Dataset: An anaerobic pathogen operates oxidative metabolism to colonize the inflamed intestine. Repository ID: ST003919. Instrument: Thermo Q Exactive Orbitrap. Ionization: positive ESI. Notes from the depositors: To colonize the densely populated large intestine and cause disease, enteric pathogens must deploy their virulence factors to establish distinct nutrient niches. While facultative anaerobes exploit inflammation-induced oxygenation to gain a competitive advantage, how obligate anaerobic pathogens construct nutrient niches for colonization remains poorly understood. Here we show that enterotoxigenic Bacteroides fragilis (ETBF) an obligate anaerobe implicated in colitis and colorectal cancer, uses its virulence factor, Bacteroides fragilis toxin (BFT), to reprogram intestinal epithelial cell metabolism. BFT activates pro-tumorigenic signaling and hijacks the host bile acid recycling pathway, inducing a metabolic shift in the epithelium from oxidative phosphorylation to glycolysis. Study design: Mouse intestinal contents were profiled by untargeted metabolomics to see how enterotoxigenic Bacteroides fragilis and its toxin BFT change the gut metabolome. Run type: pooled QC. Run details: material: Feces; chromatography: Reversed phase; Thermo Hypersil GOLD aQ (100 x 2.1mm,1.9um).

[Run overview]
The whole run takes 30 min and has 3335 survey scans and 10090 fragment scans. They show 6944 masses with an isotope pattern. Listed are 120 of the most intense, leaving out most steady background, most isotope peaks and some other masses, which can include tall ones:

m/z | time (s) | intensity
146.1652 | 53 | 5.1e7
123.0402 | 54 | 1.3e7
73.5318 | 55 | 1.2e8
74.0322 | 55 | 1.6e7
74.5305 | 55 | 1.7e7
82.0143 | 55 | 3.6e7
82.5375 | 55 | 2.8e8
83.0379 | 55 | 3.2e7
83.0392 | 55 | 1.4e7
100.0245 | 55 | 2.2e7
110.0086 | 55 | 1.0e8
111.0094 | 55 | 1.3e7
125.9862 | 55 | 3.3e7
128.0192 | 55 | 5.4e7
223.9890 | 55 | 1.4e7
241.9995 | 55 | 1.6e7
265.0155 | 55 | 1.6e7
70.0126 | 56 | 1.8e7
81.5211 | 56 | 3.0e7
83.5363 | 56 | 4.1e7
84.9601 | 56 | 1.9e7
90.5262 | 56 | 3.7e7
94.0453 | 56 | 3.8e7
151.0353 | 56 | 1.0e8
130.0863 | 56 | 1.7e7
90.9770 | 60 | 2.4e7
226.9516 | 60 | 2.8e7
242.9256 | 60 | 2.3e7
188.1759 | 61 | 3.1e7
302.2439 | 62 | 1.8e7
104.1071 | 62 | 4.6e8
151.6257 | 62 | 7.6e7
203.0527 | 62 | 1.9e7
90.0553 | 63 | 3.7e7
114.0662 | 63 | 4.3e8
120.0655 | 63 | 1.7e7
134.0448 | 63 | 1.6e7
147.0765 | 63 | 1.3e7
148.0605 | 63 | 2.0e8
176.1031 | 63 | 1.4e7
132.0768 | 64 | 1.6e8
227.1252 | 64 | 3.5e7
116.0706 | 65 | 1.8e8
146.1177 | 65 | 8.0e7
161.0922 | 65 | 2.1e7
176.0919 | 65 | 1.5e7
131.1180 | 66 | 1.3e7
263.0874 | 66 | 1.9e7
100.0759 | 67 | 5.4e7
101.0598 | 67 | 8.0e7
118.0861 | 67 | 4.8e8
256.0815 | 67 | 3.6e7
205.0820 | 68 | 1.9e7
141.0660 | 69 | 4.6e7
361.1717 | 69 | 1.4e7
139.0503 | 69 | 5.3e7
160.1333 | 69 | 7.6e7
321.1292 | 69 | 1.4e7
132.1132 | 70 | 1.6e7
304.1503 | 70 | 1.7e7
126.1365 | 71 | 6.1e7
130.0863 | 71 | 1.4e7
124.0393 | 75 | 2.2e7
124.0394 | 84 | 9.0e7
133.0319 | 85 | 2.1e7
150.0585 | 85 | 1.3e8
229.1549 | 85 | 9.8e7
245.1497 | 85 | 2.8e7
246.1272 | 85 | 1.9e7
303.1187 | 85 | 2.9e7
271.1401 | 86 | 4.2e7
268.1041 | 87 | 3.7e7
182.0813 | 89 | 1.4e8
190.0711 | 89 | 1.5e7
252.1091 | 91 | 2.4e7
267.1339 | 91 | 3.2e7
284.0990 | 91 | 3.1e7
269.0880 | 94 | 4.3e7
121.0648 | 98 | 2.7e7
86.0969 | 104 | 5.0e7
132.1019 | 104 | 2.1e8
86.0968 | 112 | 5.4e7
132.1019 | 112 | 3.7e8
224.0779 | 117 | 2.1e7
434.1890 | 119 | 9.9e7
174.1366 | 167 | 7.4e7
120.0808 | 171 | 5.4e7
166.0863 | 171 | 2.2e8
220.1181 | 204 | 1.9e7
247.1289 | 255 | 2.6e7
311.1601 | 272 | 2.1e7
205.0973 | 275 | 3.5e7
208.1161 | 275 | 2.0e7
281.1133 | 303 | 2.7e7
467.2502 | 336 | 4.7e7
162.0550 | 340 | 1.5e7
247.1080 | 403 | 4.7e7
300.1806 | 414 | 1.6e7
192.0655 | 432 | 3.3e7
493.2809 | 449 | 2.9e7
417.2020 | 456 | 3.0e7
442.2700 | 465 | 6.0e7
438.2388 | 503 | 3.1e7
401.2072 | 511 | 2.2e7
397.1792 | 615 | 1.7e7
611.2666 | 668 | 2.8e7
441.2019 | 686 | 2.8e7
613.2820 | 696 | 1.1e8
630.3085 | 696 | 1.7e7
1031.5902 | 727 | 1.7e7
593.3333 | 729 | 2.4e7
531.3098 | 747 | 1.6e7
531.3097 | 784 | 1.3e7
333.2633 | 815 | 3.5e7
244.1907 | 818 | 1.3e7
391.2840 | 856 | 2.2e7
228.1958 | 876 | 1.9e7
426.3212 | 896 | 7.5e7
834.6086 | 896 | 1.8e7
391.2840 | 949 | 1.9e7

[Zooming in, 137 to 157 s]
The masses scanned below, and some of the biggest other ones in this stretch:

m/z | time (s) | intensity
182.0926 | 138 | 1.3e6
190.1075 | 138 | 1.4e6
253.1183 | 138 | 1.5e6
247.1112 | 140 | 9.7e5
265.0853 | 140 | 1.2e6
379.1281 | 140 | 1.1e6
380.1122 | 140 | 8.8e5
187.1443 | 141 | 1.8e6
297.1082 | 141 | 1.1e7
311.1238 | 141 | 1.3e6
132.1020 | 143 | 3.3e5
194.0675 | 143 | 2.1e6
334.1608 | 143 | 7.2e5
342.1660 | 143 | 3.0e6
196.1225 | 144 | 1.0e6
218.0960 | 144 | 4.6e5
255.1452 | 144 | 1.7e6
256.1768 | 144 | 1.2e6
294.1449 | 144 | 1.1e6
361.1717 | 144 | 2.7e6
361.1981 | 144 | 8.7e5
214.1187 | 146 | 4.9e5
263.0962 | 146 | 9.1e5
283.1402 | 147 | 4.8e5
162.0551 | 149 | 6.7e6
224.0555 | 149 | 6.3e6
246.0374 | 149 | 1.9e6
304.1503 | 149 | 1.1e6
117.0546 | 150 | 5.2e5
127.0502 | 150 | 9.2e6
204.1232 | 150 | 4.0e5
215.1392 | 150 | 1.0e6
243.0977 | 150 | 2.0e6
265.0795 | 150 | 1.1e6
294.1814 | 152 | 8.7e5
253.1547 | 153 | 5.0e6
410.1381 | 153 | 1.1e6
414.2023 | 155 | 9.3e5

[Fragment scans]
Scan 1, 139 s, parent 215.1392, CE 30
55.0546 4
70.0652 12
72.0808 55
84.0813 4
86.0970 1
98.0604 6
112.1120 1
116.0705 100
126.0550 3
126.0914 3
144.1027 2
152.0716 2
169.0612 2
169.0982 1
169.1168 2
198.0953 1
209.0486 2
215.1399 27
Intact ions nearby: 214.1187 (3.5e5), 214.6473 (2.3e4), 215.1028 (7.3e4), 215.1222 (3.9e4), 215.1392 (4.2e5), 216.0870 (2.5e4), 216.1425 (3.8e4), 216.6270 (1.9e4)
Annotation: Putatively Valylproline (C10H18N2O3, [M+H]+): CC(C)C(N)C(=O)N1CCCC1C(=O)O A positional isomer or stereoisomer could give the same spectrum.
Peak assignments: m/z 55.0546 C4H7+; m/z 70.0652 C4H8N+ pyrrolinium (proline/pyrrolidine immonium); m/z 72.0808 C4H10N+ valine immonium; m/z 84.0813 C5H10N+; m/z 86.0970 C5H12N+; m/z 116.0705 C5H10NO2+ (piece *N1CCCC1C(=O)O); m/z 152.0716 C8H10NO2+; m/z 215.1399 C10H19N2O3+ (precursor)

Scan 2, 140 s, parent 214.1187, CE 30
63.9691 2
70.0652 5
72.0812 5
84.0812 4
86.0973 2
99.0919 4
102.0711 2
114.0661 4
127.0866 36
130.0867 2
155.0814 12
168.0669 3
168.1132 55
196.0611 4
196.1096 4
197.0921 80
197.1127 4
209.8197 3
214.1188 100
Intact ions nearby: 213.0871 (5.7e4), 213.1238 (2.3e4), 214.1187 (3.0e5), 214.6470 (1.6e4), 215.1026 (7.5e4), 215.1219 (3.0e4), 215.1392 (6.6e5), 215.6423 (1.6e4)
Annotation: The ion is C9H16N3O3+. Class: Carboxylic acids and derivatives. May be an in-source fragment.
Peak assignments: m/z 70.0652 C4H8N+; m/z 72.0812 C4H10N+; m/z 84.0812 C5H10N+; m/z 99.0919 C5H11N2+; m/z 114.0661 C4H8N3O+; m/z 127.0866 C6H11N2O+ loss of C3H5NO2; m/z 155.0814 C7H11N2O2+ loss of C2H5NO; m/z 168.1132 C8H14N3O+ loss of CH2O2; m/z 197.0921 C9H13N2O3+ loss of NH3; m/z 214.1188 C9H16N3O3+ (precursor)

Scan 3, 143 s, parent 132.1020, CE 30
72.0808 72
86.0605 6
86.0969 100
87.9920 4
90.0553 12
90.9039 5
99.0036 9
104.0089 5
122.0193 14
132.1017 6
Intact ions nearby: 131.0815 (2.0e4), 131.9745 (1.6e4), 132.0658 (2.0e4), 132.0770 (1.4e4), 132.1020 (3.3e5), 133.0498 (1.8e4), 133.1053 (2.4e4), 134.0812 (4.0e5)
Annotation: Likely formula C6H13NO2 ([M+H]+, ion C6H14NO2+). Class: Carboxylic acids and derivatives.
Peak assignments: m/z 72.0808 C4H10N+ loss of C2H4O2; m/z 86.0605 C4H8NO+ loss of C2H6O; m/z 86.0969 C5H12N+ loss of CH2O2; m/z 90.0553 C3H8NO2+ loss of C3H6; m/z 132.1017 C6H14NO2+ (precursor)
Candidates for C6H13NO2 [M+H]+, with the chance of each: Leucine, CC(C)CC(N)C(=O)O 14%; Isoleucine, CCC(C)C(N)C(=O)O 13%; Norleucine, CCCCC(N)C(=O)O 3%; none of these 70%

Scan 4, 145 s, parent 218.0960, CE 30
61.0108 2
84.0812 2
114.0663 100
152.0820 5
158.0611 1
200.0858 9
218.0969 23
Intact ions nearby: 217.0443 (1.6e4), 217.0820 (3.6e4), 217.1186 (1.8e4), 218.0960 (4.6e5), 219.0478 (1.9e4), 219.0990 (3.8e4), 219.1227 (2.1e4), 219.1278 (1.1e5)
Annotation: Ion formula probably C8H16N3O2S+.
Peak assignments: m/z 114.0663 C4H8N3O+; m/z 152.0820 C7H10N3O+; m/z 200.0858 C8H14N3OS+ loss of H2O; m/z 218.0969 C8H16N3O2S+ (precursor)

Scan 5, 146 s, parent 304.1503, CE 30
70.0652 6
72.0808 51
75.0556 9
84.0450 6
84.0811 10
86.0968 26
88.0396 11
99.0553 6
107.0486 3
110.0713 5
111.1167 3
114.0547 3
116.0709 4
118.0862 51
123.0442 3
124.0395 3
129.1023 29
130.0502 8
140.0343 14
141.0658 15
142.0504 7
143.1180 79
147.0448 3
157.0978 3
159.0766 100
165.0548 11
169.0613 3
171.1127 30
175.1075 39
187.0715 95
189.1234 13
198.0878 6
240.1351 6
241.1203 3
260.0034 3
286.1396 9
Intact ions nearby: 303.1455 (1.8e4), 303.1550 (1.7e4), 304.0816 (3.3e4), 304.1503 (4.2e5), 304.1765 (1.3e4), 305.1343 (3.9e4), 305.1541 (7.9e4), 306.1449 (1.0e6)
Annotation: Likely formula C12H21N3O6 ([M+H]+, ion C12H22N3O6+).
Peak assignments: m/z 70.0652 C4H8N+; m/z 72.0808 C4H10N+; m/z 75.0556 C2H7N2O+; m/z 84.0450 C4H6NO+; m/z 84.0811 C5H10N+; m/z 86.0968 C5H12N+; m/z 88.0396 C3H6NO2+; m/z 99.0553 C4H7N2O+; m/z 110.0713 C5H8N3+; m/z 118.0862 C5H12NO2+; m/z 129.1023 C6H13N2O+; m/z 130.0502 C5H8NO3+; m/z 140.0343 C6H6NO3+; m/z 141.0658 C6H9N2O2+; m/z 142.0504 C6H8NO3+; m/z 143.1180 C7H15N2O+; m/z 159.0766 C6H11N2O3+; m/z 165.0548 C9H9O3+; m/z 171.1127 C8H15N2O2+; m/z 175.1075 C7H15N2O3+; m/z 187.0715 C7H11N2O4+; m/z 189.1234 C8H17N2O3+; m/z 198.0878 C8H12N3O3+; m/z 240.1351 C11H18N3O3+ loss of CH2O2 + H2O; m/z 286.1396 C12H20N3O5+ loss of H2O
Candidates for C12H21N3O6 [M+H]+, with the chance of each: Asp-Ala-Val, CC(NC(=O)C(N)CC(=O)O)C(=O)NC(C(=O)O)C(C)C 26%; none of these 74%

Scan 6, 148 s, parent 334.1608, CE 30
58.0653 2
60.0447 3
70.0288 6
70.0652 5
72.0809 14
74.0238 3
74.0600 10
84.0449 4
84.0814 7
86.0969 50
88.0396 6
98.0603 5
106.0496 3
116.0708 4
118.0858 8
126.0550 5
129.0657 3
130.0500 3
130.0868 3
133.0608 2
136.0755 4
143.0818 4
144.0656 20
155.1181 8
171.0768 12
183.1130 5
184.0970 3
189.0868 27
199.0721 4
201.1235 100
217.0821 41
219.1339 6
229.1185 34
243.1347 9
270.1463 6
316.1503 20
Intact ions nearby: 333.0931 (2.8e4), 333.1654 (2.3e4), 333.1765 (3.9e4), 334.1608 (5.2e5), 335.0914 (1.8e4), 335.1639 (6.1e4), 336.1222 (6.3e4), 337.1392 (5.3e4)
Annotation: Likely formula C13H23N3O7 ([M+H]+, ion C13H24N3O7+).
Peak assignments: m/z 70.0288 C3H4NO+; m/z 70.0652 C4H8N+; m/z 72.0809 C4H10N+; m/z 74.0600 C3H8NO+; m/z 84.0814 C5H10N+; m/z 86.0969 C5H12N+; m/z 88.0396 C3H6NO2+; m/z 98.0603 C5H8NO+; m/z 118.0858 C5H12NO2+; m/z 126.0550 C6H8NO2+; m/z 136.0755 C8H10NO+; m/z 143.0818 C6H11N2O2+; m/z 144.0656 C6H10NO3+; m/z 155.1181 C8H15N2O+; m/z 171.0768 C7H11N2O3+; m/z 183.1130 C9H15N2O2+; m/z 189.0868 C7H13N2O4+; m/z 201.1235 C9H17N2O3+; m/z 217.0821 C8H13N2O5+; m/z 219.1339 C9H19N2O4+; m/z 229.1185 C10H17N2O4+; m/z 243.1347 C11H19N2O4+ loss of C2H5NO3; m/z 316.1503 C13H22N3O6+ loss of H2O

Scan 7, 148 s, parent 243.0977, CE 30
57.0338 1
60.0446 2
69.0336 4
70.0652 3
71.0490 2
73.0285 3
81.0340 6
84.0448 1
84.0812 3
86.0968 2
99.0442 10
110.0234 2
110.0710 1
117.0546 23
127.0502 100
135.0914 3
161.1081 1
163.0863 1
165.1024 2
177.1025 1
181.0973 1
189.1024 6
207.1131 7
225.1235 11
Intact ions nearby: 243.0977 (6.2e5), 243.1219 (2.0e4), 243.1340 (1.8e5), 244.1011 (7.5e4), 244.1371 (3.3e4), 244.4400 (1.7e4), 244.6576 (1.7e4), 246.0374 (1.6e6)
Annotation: Putatively Thymidine (C10H14N2O5, [M+H]+): Cc1cn(C2CC(O)C(CO)O2)c(=O)[nH]c1=O. Compound class: Pyrimidine nucleosides.
Peak assignments: m/z 57.0338 C3H5O+; m/z 69.0336 C4H5O+; m/z 71.0490 C4H7O+; m/z 73.0285 C3H5O2+; m/z 81.0340 C5H5O+; m/z 84.0448 C4H6NO+; m/z 99.0442 C5H7O2+; m/z 110.0234 C5H4NO2+; m/z 117.0546 C5H9O3+ (piece *C1CC(O)C(CO)O1); m/z 127.0502 C5H7N2O2+ (piece *n1cc(C)c(=O)[nH]c1=O)

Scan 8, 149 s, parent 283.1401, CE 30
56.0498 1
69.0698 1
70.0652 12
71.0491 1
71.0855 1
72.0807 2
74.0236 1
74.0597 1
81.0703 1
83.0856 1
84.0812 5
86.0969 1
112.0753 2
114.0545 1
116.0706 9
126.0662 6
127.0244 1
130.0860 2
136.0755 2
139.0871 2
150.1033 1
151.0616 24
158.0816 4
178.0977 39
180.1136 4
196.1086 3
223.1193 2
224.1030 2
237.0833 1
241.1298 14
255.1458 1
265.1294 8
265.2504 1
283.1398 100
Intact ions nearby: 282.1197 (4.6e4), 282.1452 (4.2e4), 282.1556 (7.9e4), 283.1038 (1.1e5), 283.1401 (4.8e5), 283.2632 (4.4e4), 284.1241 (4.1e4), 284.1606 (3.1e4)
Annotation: Likely formula C12H18N4O4 ([M+H]+, ion C12H19N4O4+).
Peak assignments: m/z 70.0652 C4H8N+; m/z 72.0807 C4H10N+; m/z 84.0812 C5H10N+; m/z 112.0753 C6H10NO+; m/z 116.0706 C5H10NO2+; m/z 126.0662 C5H8N3O+; m/z 130.0860 C6H12NO2+; m/z 136.0755 C8H10NO+; m/z 139.0871 C7H11N2O+; m/z 151.0616 C6H7N4O+; m/z 158.0816 C7H12NO3+; m/z 178.0977 C9H12N3O+; m/z 180.1136 C9H14N3O+; m/z 196.1086 C9H14N3O2+ loss of C3H5NO2; m/z 223.1193 C10H15N4O2+ loss of C2H4O2; m/z 224.1030 C10H14N3O3+ loss of C2H5NO; m/z 241.1298 C10H17N4O3+ loss of C2H2O; m/z 265.1294 C12H17N4O3+ loss of H2O; m/z 283.1398 C12H19N4O4+ (precursor)

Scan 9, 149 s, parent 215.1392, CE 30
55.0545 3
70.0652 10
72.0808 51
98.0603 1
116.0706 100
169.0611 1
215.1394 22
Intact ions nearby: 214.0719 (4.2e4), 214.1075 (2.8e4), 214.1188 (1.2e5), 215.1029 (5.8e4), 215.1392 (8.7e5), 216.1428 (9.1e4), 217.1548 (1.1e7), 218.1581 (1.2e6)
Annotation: Putatively Valylproline (C10H18N2O3, [M+H]+): N1(C(=O)C(N)C(C)C)CCCC1C(=O)O. (Organic acids and derivatives / Carboxylic acids and derivatives).
Peak assignments: m/z 55.0545 C4H7+; m/z 70.0652 C4H8N+ pyrrolinium (proline/pyrrolidine immonium); m/z 72.0808 C4H10N+ valine immonium; m/z 116.0706 C5H10NO2+ (piece *N1CCCC1C(=O)O); m/z 215.1394 C10H19N2O3+ (precursor)

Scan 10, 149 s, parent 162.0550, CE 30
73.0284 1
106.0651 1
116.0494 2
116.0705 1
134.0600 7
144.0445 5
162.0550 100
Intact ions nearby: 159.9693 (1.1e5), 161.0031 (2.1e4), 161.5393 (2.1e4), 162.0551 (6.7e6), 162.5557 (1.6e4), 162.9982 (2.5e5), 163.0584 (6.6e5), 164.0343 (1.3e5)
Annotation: The ion is C9H8NO2+. Class: Quinolines and derivatives.
Peak assignments: m/z 73.0284 C3H5O2+ loss of C6H3N; m/z 106.0651 C7H8N+ loss of C2O2; m/z 116.0494 C8H6N+ loss of CH2O2; m/z 134.0600 C8H8NO+ loss of CO; m/z 144.0445 C9H6NO+ loss of H2O; m/z 162.0550 C9H8NO2+ (precursor)

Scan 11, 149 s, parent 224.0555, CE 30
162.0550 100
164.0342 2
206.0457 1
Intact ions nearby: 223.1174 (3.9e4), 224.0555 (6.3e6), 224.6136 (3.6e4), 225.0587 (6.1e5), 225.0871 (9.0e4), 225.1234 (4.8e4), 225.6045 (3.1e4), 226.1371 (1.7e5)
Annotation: Likely formula C10H9NO5 ([M+H]+, ion C10H10NO5+).
Peak assignments: m/z 162.0550 C9H8NO2+ loss of CH2O3
Candidates for C10H9NO5 [M+H]+, with the chance of each: 2,3-dihydro-3,5-dihydroxy-2-oxo-3-indoleacetic acid, O=C(O)CC1(O)C(=O)Nc2ccc(O)cc21 46%; 4,6-dihydroxy-2-oxo-1,3-dihydroquinoline-4-carboxylic acid, O=C1CC(O)(C(=O)O)c2cc(O)ccc2N1 5%; none of these 49%

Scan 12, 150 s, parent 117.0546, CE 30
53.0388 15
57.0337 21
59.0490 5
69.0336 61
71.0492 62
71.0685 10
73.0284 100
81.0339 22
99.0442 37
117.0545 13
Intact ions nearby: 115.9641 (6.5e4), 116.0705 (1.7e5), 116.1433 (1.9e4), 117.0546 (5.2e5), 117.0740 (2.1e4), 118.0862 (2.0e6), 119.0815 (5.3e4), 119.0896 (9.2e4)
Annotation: Elutes with scan 7, whose fragments include this mass, so it may be a piece broken off in the ion source. From this scan alone: The ion is C5H9O3+.
Peak assignments: m/z 53.0388 C4H5+ loss of CH2O2 + H2O; m/z 57.0337 C3H5O+ loss of C2H4O2; m/z 59.0490 C3H7O+ loss of C2H2O2; m/z 69.0336 C4H5O+ loss of CH4O2; m/z 71.0492 C4H7O+ loss of CH2O2; m/z 73.0284 C3H5O2+ loss of C2H4O; m/z 81.0339 C5H5O+ loss of 2 H2O; m/z 99.0442 C5H7O2+ loss of H2O; m/z 117.0545 C5H9O3+ (precursor)

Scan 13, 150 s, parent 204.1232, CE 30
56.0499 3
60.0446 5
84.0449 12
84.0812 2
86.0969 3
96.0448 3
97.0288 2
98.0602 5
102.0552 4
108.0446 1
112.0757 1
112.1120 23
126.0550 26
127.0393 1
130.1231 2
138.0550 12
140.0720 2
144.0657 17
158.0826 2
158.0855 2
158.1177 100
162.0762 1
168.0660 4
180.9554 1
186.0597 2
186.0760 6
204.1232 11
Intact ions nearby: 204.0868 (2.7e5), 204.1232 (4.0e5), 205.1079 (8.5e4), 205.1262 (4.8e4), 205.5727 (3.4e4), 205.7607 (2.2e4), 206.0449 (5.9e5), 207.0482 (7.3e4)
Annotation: The ion is C9H18NO4+. Class: Carboxylic acids and derivatives.
Peak assignments: m/z 60.0446 C2H6NO+; m/z 84.0449 C4H6NO+; m/z 98.0602 C5H8NO+; m/z 112.1120 C7H14N+ loss of C2H4O4; m/z 126.0550 C6H8NO2+; m/z 138.0550 C7H8NO2+; m/z 144.0657 C6H10NO3+ loss of C3H8O; m/z 158.1177 C8H16NO2+ loss of CH2O2; m/z 204.1232 C9H18NO4+ (precursor)

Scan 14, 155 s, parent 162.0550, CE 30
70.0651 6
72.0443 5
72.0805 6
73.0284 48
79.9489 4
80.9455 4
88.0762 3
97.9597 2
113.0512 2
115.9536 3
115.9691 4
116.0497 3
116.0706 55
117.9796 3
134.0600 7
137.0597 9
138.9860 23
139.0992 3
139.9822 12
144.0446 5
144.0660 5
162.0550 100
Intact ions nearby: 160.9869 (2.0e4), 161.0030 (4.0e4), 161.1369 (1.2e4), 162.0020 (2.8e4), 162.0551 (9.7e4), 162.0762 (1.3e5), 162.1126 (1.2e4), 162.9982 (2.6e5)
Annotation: Comes out with scan 11, which has this ion among its fragments, so it may be a piece formed before the scan. From this scan alone: The ion is C9H8NO2+. May be an in-source fragment. The spectrum may be mixed.

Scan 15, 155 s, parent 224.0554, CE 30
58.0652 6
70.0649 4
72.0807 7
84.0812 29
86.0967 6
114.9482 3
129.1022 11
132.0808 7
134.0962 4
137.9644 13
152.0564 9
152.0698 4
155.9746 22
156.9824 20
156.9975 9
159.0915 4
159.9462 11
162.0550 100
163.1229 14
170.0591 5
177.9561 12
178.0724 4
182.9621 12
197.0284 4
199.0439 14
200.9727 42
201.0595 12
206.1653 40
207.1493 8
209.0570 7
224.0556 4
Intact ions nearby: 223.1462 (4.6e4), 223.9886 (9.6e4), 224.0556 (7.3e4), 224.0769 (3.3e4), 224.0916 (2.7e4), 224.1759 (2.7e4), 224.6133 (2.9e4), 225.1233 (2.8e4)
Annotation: The ion is C10H10NO5+. A better scan would help confirm this. Much of the strong signal is not assigned to this ion. The spectrum may be mixed.

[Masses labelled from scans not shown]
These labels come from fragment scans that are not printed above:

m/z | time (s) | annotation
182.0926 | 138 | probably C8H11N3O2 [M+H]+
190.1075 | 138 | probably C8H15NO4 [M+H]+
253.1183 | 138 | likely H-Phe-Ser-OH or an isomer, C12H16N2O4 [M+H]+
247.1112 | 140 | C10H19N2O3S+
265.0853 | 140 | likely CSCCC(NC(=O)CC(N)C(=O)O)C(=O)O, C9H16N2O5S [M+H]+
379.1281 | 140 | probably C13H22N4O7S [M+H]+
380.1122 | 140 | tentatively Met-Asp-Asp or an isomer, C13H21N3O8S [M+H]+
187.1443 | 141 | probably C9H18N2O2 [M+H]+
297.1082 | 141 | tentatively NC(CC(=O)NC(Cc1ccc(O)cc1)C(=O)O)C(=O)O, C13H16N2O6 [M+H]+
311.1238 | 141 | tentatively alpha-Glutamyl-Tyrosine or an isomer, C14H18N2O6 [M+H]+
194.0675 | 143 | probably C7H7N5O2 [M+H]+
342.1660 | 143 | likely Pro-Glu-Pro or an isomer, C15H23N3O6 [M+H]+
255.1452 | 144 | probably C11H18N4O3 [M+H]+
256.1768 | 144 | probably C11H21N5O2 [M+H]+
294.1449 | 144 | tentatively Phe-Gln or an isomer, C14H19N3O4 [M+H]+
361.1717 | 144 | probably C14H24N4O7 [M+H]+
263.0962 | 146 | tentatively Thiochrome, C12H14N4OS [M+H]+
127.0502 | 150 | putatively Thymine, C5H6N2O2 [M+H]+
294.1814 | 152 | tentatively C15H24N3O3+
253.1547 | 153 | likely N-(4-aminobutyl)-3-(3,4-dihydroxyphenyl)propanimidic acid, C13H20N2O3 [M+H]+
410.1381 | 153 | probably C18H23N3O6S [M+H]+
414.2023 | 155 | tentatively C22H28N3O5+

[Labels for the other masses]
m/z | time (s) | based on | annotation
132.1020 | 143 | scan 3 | probably C6H13NO2 [M+H]+
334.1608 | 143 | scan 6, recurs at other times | probably C13H23N3O7 [M+H]+ (perhaps background, or a peak's tail)
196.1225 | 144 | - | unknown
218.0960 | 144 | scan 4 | tentatively C8H16N3O2S+
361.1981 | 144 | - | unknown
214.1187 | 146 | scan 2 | C9H16N3O3+
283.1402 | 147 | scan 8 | probably C12H18N4O4 [M+H]+
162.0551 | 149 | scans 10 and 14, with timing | C9H8NO2+, probably an in-source fragment of the molecule that gives 224.0555 (C10H9NO5)
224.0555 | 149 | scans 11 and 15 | probably C10H9NO5 [M+H]+
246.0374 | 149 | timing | probably [M+Na]+ of the molecule that gives 224.0555 (C10H9NO5)
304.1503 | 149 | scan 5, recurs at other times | probably C12H21N3O6 [M+H]+ (perhaps background, or a peak's tail)
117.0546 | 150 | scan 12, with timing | C5H9O3+, probably an in-source fragment of the molecule that gives 243.0977 (putatively Thymidine)
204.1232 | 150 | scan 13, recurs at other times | C9H18NO4+ (perhaps background, or a peak's tail)
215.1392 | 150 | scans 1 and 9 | putatively Valylproline, C10H18N2O3 [M+H]+
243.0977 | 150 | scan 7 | putatively Thymidine, C10H14N2O5 [M+H]+
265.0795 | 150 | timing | probably [M+Na]+ of the molecule that gives 243.0977 (putatively Thymidine)

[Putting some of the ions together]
- At 149 s, 3 masses probably come from one molecule, C10H9NO5: 224.0555 [M+H]+, 246.0374 [M+Na]+ and 162.0551 fragment.
- At 150 s, 3 masses probably come from one molecule, putatively Thymidine (C10H14N2O5): 243.0977 [M+H]+, 265.0795 [M+Na]+ and 117.0546 fragment.